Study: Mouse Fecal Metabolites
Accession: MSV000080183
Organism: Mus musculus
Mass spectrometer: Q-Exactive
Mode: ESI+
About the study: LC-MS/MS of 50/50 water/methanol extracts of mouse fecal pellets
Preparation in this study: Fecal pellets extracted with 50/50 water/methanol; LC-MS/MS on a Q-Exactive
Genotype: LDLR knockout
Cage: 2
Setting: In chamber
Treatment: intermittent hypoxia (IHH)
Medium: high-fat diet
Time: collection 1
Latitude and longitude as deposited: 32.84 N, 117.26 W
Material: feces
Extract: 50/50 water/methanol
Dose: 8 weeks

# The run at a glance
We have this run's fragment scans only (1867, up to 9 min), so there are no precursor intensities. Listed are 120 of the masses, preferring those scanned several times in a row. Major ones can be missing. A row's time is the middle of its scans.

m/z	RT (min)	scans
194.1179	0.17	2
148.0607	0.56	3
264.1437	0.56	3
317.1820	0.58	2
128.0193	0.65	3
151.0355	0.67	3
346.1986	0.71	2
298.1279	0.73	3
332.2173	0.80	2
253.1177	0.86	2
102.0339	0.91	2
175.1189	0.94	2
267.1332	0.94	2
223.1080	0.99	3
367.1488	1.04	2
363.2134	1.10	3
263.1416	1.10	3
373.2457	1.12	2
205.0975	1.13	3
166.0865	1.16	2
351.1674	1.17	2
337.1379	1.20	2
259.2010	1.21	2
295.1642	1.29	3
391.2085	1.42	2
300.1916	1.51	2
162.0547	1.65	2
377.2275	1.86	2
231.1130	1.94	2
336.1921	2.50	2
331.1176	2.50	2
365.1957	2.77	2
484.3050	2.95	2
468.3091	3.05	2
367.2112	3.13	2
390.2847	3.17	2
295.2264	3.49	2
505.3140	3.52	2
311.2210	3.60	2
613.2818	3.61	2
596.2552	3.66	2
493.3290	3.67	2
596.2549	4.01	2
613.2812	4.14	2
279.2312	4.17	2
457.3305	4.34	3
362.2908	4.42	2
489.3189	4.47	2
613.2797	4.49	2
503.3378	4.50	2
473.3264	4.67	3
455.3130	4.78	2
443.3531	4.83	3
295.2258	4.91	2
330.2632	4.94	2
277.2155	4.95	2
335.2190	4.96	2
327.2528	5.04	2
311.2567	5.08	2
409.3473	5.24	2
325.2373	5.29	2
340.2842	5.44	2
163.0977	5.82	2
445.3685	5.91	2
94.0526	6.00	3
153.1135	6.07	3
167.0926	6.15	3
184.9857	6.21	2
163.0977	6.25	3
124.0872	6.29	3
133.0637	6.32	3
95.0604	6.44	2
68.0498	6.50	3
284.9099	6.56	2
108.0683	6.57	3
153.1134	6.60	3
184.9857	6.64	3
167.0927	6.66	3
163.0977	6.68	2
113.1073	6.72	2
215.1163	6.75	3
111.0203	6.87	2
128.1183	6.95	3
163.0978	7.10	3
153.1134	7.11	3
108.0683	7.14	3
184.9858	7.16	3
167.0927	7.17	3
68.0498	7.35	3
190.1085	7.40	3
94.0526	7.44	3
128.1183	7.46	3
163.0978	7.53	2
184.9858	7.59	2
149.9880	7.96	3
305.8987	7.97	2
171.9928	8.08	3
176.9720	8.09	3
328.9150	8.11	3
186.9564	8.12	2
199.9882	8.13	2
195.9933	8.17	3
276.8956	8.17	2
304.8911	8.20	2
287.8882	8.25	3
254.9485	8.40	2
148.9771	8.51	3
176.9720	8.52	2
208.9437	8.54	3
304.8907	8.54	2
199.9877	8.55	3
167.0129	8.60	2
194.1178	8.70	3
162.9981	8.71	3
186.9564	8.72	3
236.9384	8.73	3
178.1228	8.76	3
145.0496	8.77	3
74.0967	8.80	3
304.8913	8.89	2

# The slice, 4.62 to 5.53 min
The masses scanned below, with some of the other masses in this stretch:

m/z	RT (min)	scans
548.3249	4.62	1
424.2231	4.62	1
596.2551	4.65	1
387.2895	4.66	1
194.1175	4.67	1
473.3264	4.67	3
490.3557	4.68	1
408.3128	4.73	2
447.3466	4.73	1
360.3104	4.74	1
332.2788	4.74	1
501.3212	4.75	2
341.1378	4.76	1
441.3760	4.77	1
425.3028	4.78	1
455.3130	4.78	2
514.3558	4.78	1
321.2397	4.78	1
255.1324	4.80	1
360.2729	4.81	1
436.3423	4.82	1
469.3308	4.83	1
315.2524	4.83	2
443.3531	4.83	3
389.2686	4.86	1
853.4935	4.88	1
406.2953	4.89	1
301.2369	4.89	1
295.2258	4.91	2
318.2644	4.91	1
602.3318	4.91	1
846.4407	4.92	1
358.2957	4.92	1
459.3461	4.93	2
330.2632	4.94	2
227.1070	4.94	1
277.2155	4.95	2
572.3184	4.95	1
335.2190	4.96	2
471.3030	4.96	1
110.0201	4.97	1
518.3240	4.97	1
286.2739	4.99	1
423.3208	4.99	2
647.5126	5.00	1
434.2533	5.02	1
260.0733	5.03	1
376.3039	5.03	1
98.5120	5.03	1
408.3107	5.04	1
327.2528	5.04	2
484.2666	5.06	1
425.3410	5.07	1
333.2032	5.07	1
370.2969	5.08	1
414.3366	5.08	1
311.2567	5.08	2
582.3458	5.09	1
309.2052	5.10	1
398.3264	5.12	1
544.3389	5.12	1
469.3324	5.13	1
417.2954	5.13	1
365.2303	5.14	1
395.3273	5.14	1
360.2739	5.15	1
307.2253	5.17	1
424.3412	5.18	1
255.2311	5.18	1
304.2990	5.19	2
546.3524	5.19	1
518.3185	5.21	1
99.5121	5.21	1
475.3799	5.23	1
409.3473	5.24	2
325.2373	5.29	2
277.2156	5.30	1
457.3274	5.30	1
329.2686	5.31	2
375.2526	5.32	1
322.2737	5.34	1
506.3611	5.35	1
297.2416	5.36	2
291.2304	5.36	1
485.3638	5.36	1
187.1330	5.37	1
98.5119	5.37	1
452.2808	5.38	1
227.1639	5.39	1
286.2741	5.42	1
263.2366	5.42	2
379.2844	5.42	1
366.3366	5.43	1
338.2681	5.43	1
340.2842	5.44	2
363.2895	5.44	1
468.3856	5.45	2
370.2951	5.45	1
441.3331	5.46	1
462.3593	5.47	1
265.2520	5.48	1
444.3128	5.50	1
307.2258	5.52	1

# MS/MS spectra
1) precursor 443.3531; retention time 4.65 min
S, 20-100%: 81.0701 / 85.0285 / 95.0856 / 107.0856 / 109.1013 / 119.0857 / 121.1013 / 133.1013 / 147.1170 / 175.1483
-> Small ions: 147.1170 C11H15+, 133.1013 C10H13+, 121.1013 C9H13+, 119.0857 C9H11+, 109.1013 C8H13+, 107.0856 C8H11+, 95.0856 C7H11+, 85.0285 C4H5O2+, 81.0701 C6H9+. No confident formula. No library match.

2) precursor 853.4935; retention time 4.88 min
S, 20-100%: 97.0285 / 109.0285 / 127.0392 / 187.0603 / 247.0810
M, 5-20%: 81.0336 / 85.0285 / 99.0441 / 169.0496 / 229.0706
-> C45H73O15+; most likely C45H72O15 as [M+H]+. No structure assigned.
Fragment ions: 247.0810 C10H15O7+ | 229.0706 C10H13O6+ | 187.0603 C8H11O5+ | 169.0496 C8H9O4+ | 127.0392 C6H7O3+ | 109.0285 C6H5O2+ | 99.0441 C5H7O2+ | 97.0285 C5H5O2+ | 85.0285 C4H5O2+ | 81.0336 C5H5O+

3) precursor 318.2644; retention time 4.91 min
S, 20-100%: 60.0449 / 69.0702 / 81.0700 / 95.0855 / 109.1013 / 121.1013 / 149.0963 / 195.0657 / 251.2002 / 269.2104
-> The ion is C17H36NO4+. Likely class: Fatty Acyls.
Fragment ions: 269.2104 C16H29O3+ | 251.2002 C16H27O2+ | 149.0963 C10H13O+ | 121.1013 C9H13+ | 109.1013 C8H13+ | 95.0855 C7H11+ | 81.0700 C6H9+ | 69.0702 C5H9+

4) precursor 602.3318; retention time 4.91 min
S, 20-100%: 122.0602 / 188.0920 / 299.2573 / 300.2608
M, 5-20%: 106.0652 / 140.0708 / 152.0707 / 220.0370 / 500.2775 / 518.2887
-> Small ions: 106.0652 C7H8N+. Candidate ion formulas, none certain: C33H48NO9+, score 0.23. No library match.

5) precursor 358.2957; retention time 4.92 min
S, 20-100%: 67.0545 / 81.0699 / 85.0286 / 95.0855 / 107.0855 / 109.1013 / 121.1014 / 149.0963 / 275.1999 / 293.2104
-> Best ion formula, uncertain: C20H40NO4+.
Fragment ions: 149.0963 C10H13O+ | 121.1014 C9H13+ | 109.1013 C8H13+ | 107.0855 C8H11+ | 95.0855 C7H11+ | 85.0286 C4H5O2+ | 81.0699 C6H9+ | 67.0545 C5H7+

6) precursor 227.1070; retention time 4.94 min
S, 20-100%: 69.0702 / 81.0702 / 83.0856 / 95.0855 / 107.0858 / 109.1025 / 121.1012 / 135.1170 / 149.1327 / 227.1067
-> Best ion formula, uncertain: C15H15O2+.
Fragment ions: 227.1067 precursor | 107.0858 C8H11+ | 95.0855 C7H11+ | 81.0702 C6H9+ | 69.0702 C5H9+

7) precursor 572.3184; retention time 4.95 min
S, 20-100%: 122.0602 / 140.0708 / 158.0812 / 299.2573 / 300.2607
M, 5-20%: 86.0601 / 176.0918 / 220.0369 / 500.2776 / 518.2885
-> Small ions: 86.0601 C4H8NO+. Candidate ion formulas, none certain: C25H51NO11P+, score 0.11. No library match.

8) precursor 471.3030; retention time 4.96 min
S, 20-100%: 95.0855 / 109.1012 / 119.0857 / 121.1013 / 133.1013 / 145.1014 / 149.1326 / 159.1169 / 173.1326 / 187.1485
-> Small ions: 159.1169 C12H15+, 149.1326 C11H17+, 145.1014 C11H13+, 133.1013 C10H13+, 121.1013 C9H13+, 119.0857 C9H11+, 109.1012 C8H13+. No confident formula. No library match.

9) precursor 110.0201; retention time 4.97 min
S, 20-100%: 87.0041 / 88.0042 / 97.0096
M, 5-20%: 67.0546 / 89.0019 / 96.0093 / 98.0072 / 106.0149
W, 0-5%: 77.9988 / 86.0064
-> Reads as inorganic or metal-containing ion. A better scan would help confirm this.

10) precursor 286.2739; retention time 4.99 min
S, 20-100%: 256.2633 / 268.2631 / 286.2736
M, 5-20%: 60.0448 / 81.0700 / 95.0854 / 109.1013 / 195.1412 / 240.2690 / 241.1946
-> C17H36NO2+; most likely C17H35NO2 as [M+H]+. No structure assigned.
Fragment ions: 286.2736 precursor | 268.2631 C17H34NO+ loss of H2O | 256.2633 C16H34NO+ loss of CH2O | 240.2690 C16H34N+ loss of CH2O2 | 109.1013 C8H13+ | 95.0854 C7H11+ | 81.0700 C6H9+ | 60.0448 C2H6NO+

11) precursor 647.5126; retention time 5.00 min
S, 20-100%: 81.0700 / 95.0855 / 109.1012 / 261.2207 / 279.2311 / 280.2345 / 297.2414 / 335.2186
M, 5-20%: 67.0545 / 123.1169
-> Small ions: 123.1169 C9H15+, 109.1012 C8H13+, 81.0700 C6H9+, 67.0545 C5H7+. Candidate ion formulas, none certain: C35H72N2O6P+, score 0.14. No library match.

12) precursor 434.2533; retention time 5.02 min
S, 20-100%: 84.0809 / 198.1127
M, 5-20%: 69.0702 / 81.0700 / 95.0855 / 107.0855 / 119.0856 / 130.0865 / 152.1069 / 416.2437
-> The ion is C24H36NO6+.
Fragment ions: 416.2437 C24H34NO5+ loss of H2O | 198.1127 C10H16NO3+ | 152.1069 C9H14NO+ | 130.0865 C6H12NO2+ | 119.0856 C9H11+ | 107.0855 C8H11+ | 95.0855 C7H11+ | 84.0809 C5H10N+ | 81.0700 C6H9+ | 69.0702 C5H9+

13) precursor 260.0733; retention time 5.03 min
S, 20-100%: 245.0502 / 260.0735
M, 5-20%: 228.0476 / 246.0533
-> Best ion formula, uncertain: C14H14NO2S+.
Fragment ions: 260.0735 precursor | 228.0476 C13H10NOS+ loss of CH4O

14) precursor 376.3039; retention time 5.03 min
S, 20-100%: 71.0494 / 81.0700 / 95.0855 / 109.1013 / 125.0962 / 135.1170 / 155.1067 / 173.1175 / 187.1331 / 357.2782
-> C20H42NO5+; most likely C20H38O5 as [M+NH4]+. No structure assigned. Likely class: Fatty Acyls.
Fragment ions: 187.1331 C10H19O3+ | 173.1175 C9H17O3+ | 155.1067 C9H15O2+ | 135.1170 C10H15+ | 125.0962 C8H13O+ | 109.1013 C8H13+ | 95.0855 C7H11+ | 81.0700 C6H9+ | 71.0494 C4H7O+

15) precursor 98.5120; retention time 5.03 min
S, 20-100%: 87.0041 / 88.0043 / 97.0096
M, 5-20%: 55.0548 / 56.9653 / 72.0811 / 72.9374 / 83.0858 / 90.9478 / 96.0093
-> No confident formula. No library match.

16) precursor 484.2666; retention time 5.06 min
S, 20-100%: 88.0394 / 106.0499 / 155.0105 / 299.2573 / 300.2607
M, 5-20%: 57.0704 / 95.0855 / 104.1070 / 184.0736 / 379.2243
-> Tentatively the lipid LPS 15:0 (C21H42NO9P, [M+H]+).
Fragment ions: 379.2243 C18H36O6P+ | 299.2573 C18H35O3+ | 184.0736 C5H15NO4P+ | 155.0105 C3H8O5P+ | 106.0499 C3H8NO3+ | 104.1070 C5H14NO+ | 95.0855 C7H11+ | 88.0394 C3H6NO2+ | 57.0704 C4H9+

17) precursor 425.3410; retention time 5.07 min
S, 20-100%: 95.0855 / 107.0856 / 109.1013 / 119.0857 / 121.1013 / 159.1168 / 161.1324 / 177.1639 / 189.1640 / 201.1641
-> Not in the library, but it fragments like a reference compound (CC(=CCCC(C)C1CCC2(C)C3=CCC4C(C)(C)C(=O)CCC4(C)C3CCC12C)C(=O)O) offset by -30.0106 = -CH2O. Likely C29H44O2, observed as [M+H]+. The link is tentative.
Fragment ions: 201.1641 C15H21+ | 189.1640 C14H21+ | 177.1639 C13H21+ | 161.1324 C12H17+ | 159.1168 C12H15+ | 121.1013 C9H13+ | 119.0857 C9H11+ | 109.1013 C8H13+ | 107.0856 C8H11+ | 95.0855 C7H11+

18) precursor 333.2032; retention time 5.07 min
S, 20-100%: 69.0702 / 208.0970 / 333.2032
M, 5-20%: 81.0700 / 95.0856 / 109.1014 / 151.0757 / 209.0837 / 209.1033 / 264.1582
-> Best ion formula, uncertain: C18H30NaO4+.
Fragment ions: 333.2032 precursor | 151.0757 C9H11O2+ | 109.1014 C8H13+ | 95.0856 C7H11+ | 81.0700 C6H9+ | 69.0702 C5H9+

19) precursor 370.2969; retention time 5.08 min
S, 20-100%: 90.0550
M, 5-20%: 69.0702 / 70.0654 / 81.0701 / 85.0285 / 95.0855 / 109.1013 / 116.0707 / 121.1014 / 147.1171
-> The ion is C21H40NO4+.
Fragment ions: 147.1171 C11H15+ | 121.1014 C9H13+ | 116.0707 C5H10NO2+ | 109.1013 C8H13+ | 95.0855 C7H11+ | 90.0550 C3H8NO2+ | 85.0285 C4H5O2+ | 81.0701 C6H9+ | 70.0654 C4H8N+ | 69.0702 C5H9+

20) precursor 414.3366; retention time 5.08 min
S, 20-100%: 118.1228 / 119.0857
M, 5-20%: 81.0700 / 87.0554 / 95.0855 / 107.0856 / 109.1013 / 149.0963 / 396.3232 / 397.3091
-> The ion is C27H44NO2+.
Fragment ions: 397.3091 C27H41O2+ loss of NH3 | 396.3232 C27H42NO+ loss of H2O | 149.0963 C10H13O+ | 119.0857 C9H11+ | 118.1228 C6H16NO+ | 109.1013 C8H13+ | 107.0856 C8H11+ | 95.0855 C7H11+ | 81.0700 C6H9+

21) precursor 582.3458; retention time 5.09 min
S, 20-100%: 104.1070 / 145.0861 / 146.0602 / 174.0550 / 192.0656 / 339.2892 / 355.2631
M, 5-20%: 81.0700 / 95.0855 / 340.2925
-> C34H48NO7+; most likely C34H47NO7 as [M+H]+. No structure assigned. A better scan would help confirm this.
Fragment ions: 355.2631 C24H35O2+ | 339.2892 C21H39O3+ | 192.0656 C10H10NO3+ | 174.0550 C10H8NO2+ | 146.0602 C9H8NO+ | 145.0861 C7H13O3+ | 104.1070 C5H14NO+ | 95.0855 C7H11+ | 81.0700 C6H9+
Chance of each structure for C34H47NO7 [M+H]+: CC(CCC(=O)O)C1CCC2C3C(O)CC4CC(OC(=O)CC5C(=O)Nc6ccccc65)CCC4(C)C3CC(O)C12C (in silico) 0.15 | something else 0.85

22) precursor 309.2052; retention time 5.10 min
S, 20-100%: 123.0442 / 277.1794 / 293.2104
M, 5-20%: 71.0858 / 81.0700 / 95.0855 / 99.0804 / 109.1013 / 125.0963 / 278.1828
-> Best ion formula, uncertain: C18H29O4+.

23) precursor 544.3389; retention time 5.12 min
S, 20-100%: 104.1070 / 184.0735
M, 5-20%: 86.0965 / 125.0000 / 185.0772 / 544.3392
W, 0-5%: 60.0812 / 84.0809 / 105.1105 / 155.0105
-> LPC 20:4, C28H50NO7P, [M+H]+; lysophosphatidylcholine by its class-specific fragments.
Fragment ions: 544.3392 precursor | 184.0735 C5H15NO4P+ | 155.0105 C3H8O5P+ | 125.0000 C2H6O4P+ | 104.1070 C5H14NO+ | 86.0965 C5H12N+ | 84.0809 C5H10N+ | 60.0812 C3H10N+

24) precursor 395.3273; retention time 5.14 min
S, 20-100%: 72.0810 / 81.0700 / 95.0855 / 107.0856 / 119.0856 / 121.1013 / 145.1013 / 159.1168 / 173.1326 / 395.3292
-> Small ions: 145.1013 C11H13+, 121.1013 C9H13+, 119.0856 C9H11+, 107.0856 C8H11+, 81.0700 C6H9+, 72.0810 C4H10N+. No confident formula. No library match.

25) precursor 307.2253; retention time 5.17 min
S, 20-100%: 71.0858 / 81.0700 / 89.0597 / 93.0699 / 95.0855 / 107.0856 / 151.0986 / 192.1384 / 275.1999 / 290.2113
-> The ion is C19H31O3+.
Fragment ions: 275.1999 C18H27O2+ loss of CH4O | 107.0856 C8H11+ | 95.0855 C7H11+ | 93.0699 C7H9+ | 81.0700 C6H9+ | 71.0858 C5H11+

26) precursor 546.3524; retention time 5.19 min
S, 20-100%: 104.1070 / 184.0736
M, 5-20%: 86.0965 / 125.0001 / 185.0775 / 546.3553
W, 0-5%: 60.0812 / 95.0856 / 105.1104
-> LPC 20:3, C28H52NO7P, [M+H]+; lysophosphatidylcholine by its class-specific fragments.
Fragment ions: 546.3553 precursor | 184.0736 C5H15NO4P+ | 125.0001 C2H6O4P+ | 104.1070 C5H14NO+ | 86.0965 C5H12N+ | 60.0812 C3H10N+

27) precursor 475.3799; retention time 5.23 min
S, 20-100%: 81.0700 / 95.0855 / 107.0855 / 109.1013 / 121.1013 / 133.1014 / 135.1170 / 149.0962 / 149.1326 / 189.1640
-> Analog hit: 22-Hydoxy-2-hopen-1-one | CC(C)(O)C1CCC2(C)C1CCC1(C)C2CCC2C3(C)C(=O)C=CC(C)(C)C3CCC21C | [M+H]+ | delta +34.0055 | +H2O2. Ion C30H51O4+, neutral C30H50O4. Likely change: two hydroxyls across a double bond. The link is tentative.
Fragment ions: 189.1640 C14H21+ | 149.1326 C11H17+ | 149.0962 C10H13O+ | 135.1170 C10H15+ | 133.1014 C10H13+ | 121.1013 C9H13+ | 109.1013 C8H13+ | 107.0855 C8H11+ | 95.0855 C7H11+ | 81.0700 C6H9+

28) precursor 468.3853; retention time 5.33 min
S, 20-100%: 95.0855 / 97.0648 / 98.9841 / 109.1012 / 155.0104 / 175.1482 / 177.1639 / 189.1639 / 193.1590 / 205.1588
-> The ion is C31H50NO2+. Another ion of the same compound would help confirm this.
Fragment ions: 205.1588 C14H21O+ | 193.1590 C13H21O+ | 189.1639 C14H21+ | 177.1639 C13H21+ | 175.1482 C13H19+ | 109.1012 C8H13+ | 97.0648 C6H9O+ | 95.0855 C7H11+

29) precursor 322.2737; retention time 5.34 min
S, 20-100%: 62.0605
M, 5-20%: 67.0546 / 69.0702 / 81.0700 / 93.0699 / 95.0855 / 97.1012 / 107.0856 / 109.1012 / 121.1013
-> The ion is C20H36NO2+.
Fragment ions: 121.1013 C9H13+ | 109.1012 C8H13+ | 107.0856 C8H11+ | 97.1012 C7H13+ | 95.0855 C7H11+ | 93.0699 C7H9+ | 81.0700 C6H9+ | 69.0702 C5H9+ | 67.0546 C5H7+ | 62.0605 C2H8NO+

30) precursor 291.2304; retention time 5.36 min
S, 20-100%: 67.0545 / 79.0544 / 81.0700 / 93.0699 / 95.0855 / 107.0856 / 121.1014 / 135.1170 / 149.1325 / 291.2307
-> The ion is C19H31O2+. Likely class: Fatty Acyls.
Fragment ions: 291.2307 precursor | 149.1325 C11H17+ | 135.1170 C10H15+ | 121.1014 C9H13+ | 107.0856 C8H11+ | 95.0855 C7H11+ | 93.0699 C7H9+ | 81.0700 C6H9+ | 79.0544 C6H7+ | 67.0545 C5H7+

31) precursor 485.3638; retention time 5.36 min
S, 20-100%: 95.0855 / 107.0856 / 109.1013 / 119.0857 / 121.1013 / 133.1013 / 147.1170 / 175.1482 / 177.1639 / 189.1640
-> The ion is C31H49O4+.
Fragment ions: 189.1640 C14H21+ | 177.1639 C13H21+ | 175.1482 C13H19+ | 147.1170 C11H15+ | 133.1013 C10H13+ | 121.1013 C9H13+ | 119.0857 C9H11+ | 109.1013 C8H13+ | 107.0856 C8H11+ | 95.0855 C7H11+

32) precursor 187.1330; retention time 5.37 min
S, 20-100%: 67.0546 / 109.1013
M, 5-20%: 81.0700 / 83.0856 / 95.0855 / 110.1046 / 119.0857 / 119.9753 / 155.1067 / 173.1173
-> C10H19O3+; most likely C10H18O3 as [M+H]+. No structure assigned.
Fragment ions: 173.1173 C9H17O3+ loss of CH2 | 155.1067 C9H15O2+ loss of CH4O | 119.0857 C9H11+ | 109.1013 C8H13+ loss of C2H6O3 | 95.0855 C7H11+ loss of C3H8O3 | 83.0856 C6H11+ | 81.0700 C6H9+ | 67.0546 C5H7+
Chance of each structure for C10H18O3 [M+H]+: Methyl 9-oxononanoate, COC(=O)CCCCCCCC=O 0.33 | something else 0.67

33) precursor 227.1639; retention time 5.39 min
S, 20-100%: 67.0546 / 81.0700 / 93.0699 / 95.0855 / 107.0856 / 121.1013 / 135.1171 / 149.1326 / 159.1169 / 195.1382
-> Level 3: related to the [M+H-H2O]+ ion of Dodecanedioic acid, O=C(O)CCCCCCCCCCC(=O)O, with +CH2 (+14.0157 Da). That gives C13H23O3+. Treat the relationship as a lead only.
Fragment ions: 159.1169 C12H15+ | 149.1326 C11H17+ loss of C2H6O3 | 135.1171 C10H15+ loss of C3H8O3 | 121.1013 C9H13+ | 107.0856 C8H11+ | 95.0855 C7H11+ | 93.0699 C7H9+ | 81.0700 C6H9+ | 67.0546 C5H7+

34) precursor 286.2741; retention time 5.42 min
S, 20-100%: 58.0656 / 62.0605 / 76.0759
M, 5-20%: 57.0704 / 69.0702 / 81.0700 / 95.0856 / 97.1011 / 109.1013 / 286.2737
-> Level 3: NAE 15:0 | C17H35NO2 | [M+H]+.
Fragment ions: 286.2737 precursor | 109.1013 C8H13+ | 97.1011 C7H13+ | 95.0856 C7H11+ | 81.0700 C6H9+ | 76.0759 C3H10NO+ | 69.0702 C5H9+ | 62.0605 C2H8NO+ | 58.0656 C3H8N+ | 57.0704 C4H9+

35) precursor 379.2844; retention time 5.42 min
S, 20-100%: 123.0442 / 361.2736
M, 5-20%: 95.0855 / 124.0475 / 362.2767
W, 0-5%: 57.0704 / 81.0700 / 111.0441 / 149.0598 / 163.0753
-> The ion is C23H39O4+.
Fragment ions: 361.2736 C23H37O3+ loss of H2O | 149.0598 C9H9O2+ | 123.0442 C7H7O2+ | 95.0855 C7H11+ | 81.0700 C6H9+

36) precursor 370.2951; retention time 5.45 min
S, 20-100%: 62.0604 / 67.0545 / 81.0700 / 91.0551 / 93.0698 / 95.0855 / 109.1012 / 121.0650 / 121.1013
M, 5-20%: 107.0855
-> The ion is C21H40NO4+.
Fragment ions: 121.1013 C9H13+ | 121.0650 C8H9O+ | 109.1012 C8H13+ | 107.0855 C8H11+ | 95.0855 C7H11+ | 93.0698 C7H9+ | 91.0551 C7H7+ | 81.0700 C6H9+ | 67.0545 C5H7+

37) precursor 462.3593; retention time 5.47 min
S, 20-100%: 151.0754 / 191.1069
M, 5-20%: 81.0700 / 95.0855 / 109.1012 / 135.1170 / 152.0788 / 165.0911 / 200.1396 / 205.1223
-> C28H48NO4+; most likely C28H44O4 as [M+NH4]+. No structure assigned.
Fragment ions: 205.1223 C13H17O2+ | 191.1069 C12H15O2+ | 165.0911 C10H13O2+ | 151.0754 C9H11O2+ | 135.1170 C10H15+ | 109.1012 C8H13+ | 95.0855 C7H11+ | 81.0700 C6H9+

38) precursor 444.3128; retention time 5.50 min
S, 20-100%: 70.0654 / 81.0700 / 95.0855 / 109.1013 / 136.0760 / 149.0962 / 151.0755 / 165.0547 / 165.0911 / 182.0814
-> [M+H]+ of C27H41NO4. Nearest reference: FA 18:2 amide of tyrosine; the fit is partial.
Fragment ions: 182.0814 C9H12NO3+ | 165.0911 C10H13O2+ | 165.0547 C9H9O3+ | 149.0962 C10H13O+ | 136.0760 C8H10NO+ | 109.1013 C8H13+ | 95.0855 C7H11+ | 81.0700 C6H9+

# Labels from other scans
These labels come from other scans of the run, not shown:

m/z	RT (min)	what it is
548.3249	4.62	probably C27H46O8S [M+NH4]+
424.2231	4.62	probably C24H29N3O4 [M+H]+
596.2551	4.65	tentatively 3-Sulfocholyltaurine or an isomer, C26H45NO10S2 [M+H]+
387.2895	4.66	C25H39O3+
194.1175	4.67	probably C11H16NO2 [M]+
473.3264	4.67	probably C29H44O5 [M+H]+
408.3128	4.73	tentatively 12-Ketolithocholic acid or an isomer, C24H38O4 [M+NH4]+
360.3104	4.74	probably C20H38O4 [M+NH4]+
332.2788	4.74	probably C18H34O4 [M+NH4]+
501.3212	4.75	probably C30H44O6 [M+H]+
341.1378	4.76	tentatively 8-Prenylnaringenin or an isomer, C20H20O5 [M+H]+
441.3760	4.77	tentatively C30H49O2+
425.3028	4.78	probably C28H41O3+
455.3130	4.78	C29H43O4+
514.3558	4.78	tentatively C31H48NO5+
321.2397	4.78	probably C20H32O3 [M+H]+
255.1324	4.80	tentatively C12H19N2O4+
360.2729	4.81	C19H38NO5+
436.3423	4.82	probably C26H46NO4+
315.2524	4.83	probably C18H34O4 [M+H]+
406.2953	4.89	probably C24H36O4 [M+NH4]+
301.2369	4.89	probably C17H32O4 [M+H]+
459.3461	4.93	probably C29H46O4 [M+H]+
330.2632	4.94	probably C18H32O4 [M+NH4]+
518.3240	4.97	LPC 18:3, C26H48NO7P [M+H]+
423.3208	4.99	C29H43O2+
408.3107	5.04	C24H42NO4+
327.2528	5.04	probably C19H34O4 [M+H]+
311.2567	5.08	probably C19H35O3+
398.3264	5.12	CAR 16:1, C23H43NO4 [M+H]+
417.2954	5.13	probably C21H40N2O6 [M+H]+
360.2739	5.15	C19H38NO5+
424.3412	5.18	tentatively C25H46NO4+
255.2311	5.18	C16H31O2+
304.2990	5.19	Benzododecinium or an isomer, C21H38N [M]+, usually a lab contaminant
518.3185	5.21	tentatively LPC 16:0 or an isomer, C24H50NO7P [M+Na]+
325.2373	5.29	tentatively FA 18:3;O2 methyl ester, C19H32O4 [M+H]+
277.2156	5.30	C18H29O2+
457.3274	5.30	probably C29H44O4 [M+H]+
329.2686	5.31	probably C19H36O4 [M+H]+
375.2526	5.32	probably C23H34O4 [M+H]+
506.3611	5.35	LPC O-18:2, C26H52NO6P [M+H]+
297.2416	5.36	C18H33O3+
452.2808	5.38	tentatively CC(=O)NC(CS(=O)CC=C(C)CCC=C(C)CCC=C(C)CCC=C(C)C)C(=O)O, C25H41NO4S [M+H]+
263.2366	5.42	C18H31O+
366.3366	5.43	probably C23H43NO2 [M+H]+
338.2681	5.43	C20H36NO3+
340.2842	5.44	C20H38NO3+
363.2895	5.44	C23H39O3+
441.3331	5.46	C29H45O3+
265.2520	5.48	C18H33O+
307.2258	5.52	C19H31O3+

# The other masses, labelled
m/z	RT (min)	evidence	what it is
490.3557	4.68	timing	probably [M+NH4]+ of the molecule that gives 473.3264 (C29H44O5)
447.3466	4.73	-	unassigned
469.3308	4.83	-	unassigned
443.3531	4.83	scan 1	unassigned
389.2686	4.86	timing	probably [M+H]+ of the molecule that gives 406.2953 (C24H36O4)
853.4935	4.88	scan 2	probably C45H72O15 [M+H]+
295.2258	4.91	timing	probably [M+H-H2O]+ of the molecule that gives 330.2632 (C18H32O4)
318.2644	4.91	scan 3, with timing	probably [M+NH4]+ of the molecule that gives 301.2369 (C17H32O4)
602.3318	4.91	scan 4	unassigned
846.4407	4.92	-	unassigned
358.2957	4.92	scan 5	tentatively C20H40NO4+
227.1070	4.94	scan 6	tentatively C15H15O2+
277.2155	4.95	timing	probably [M+H-2H2O]+ of the molecule that gives 330.2632 (C18H32O4)
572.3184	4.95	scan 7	unassigned
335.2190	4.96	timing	probably [M+Na]+ of the molecule that gives 330.2632 (C18H32O4)
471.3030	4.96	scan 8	unassigned
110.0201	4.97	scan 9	probably an inorganic or metal-containing ion
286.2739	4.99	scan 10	probably C17H35NO2 [M+H]+
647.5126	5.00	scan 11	unassigned
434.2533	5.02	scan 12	C24H36NO6+
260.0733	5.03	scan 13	tentatively C14H14NO2S+
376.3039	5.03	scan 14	probably C20H38O5 [M+NH4]+
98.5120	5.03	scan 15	unassigned
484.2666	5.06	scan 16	tentatively LPS 15:0, C21H42NO9P [M+H]+
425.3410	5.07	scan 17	probably C29H44O2 [M+H]+
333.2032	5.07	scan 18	tentatively C18H30NaO4+
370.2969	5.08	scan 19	C21H40NO4+
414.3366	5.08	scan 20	C27H44NO2+
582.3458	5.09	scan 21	probably C34H47NO7 [M+H]+
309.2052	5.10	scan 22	tentatively C18H29O4+
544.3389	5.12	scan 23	LPC 20:4, C28H50NO7P [M+H]+
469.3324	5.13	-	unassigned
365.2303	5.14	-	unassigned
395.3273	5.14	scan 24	unassigned
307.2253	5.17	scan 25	C19H31O3+
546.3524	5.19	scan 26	LPC 20:3, C28H52NO7P [M+H]+
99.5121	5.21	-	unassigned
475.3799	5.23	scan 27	probably C30H50O4 [M+H]+
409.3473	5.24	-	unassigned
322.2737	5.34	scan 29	C20H36NO2+
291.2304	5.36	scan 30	C19H31O2+
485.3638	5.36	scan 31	C31H49O4+
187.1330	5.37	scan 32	probably C10H18O3 [M+H]+
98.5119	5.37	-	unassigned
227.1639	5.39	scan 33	C13H23O3+
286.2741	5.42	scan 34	NAE 15:0, C17H35NO2 [M+H]+
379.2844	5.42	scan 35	C23H39O4+
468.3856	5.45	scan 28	probably C31H50NO2+
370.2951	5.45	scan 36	C21H40NO4+
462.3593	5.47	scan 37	probably C28H44O4 [M+NH4]+
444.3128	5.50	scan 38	tentatively FA 18:2 amide of tyrosine or an isomer, C27H41NO4 [M+H]+

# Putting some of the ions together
- At 4.67 min, 2 masses probably come from one molecule, C29H44O5: 473.3264 [M+H]+ and 490.3557 [M+NH4]+.
- At 4.89 min, 2 masses probably come from one molecule, C24H36O4: 406.2953 [M+NH4]+ and 389.2686 [M+H]+.
- At 4.89 min, 2 masses probably come from one molecule, C17H32O4: 301.2369 [M+H]+ and 318.2644 [M+NH4]+.
- At 4.94 min, 4 masses probably come from one molecule, C18H32O4: 330.2632 [M+NH4]+, 335.2190 [M+Na]+, 295.2258 [M+H-H2O]+ and 277.2155 [M+H-2H2O]+.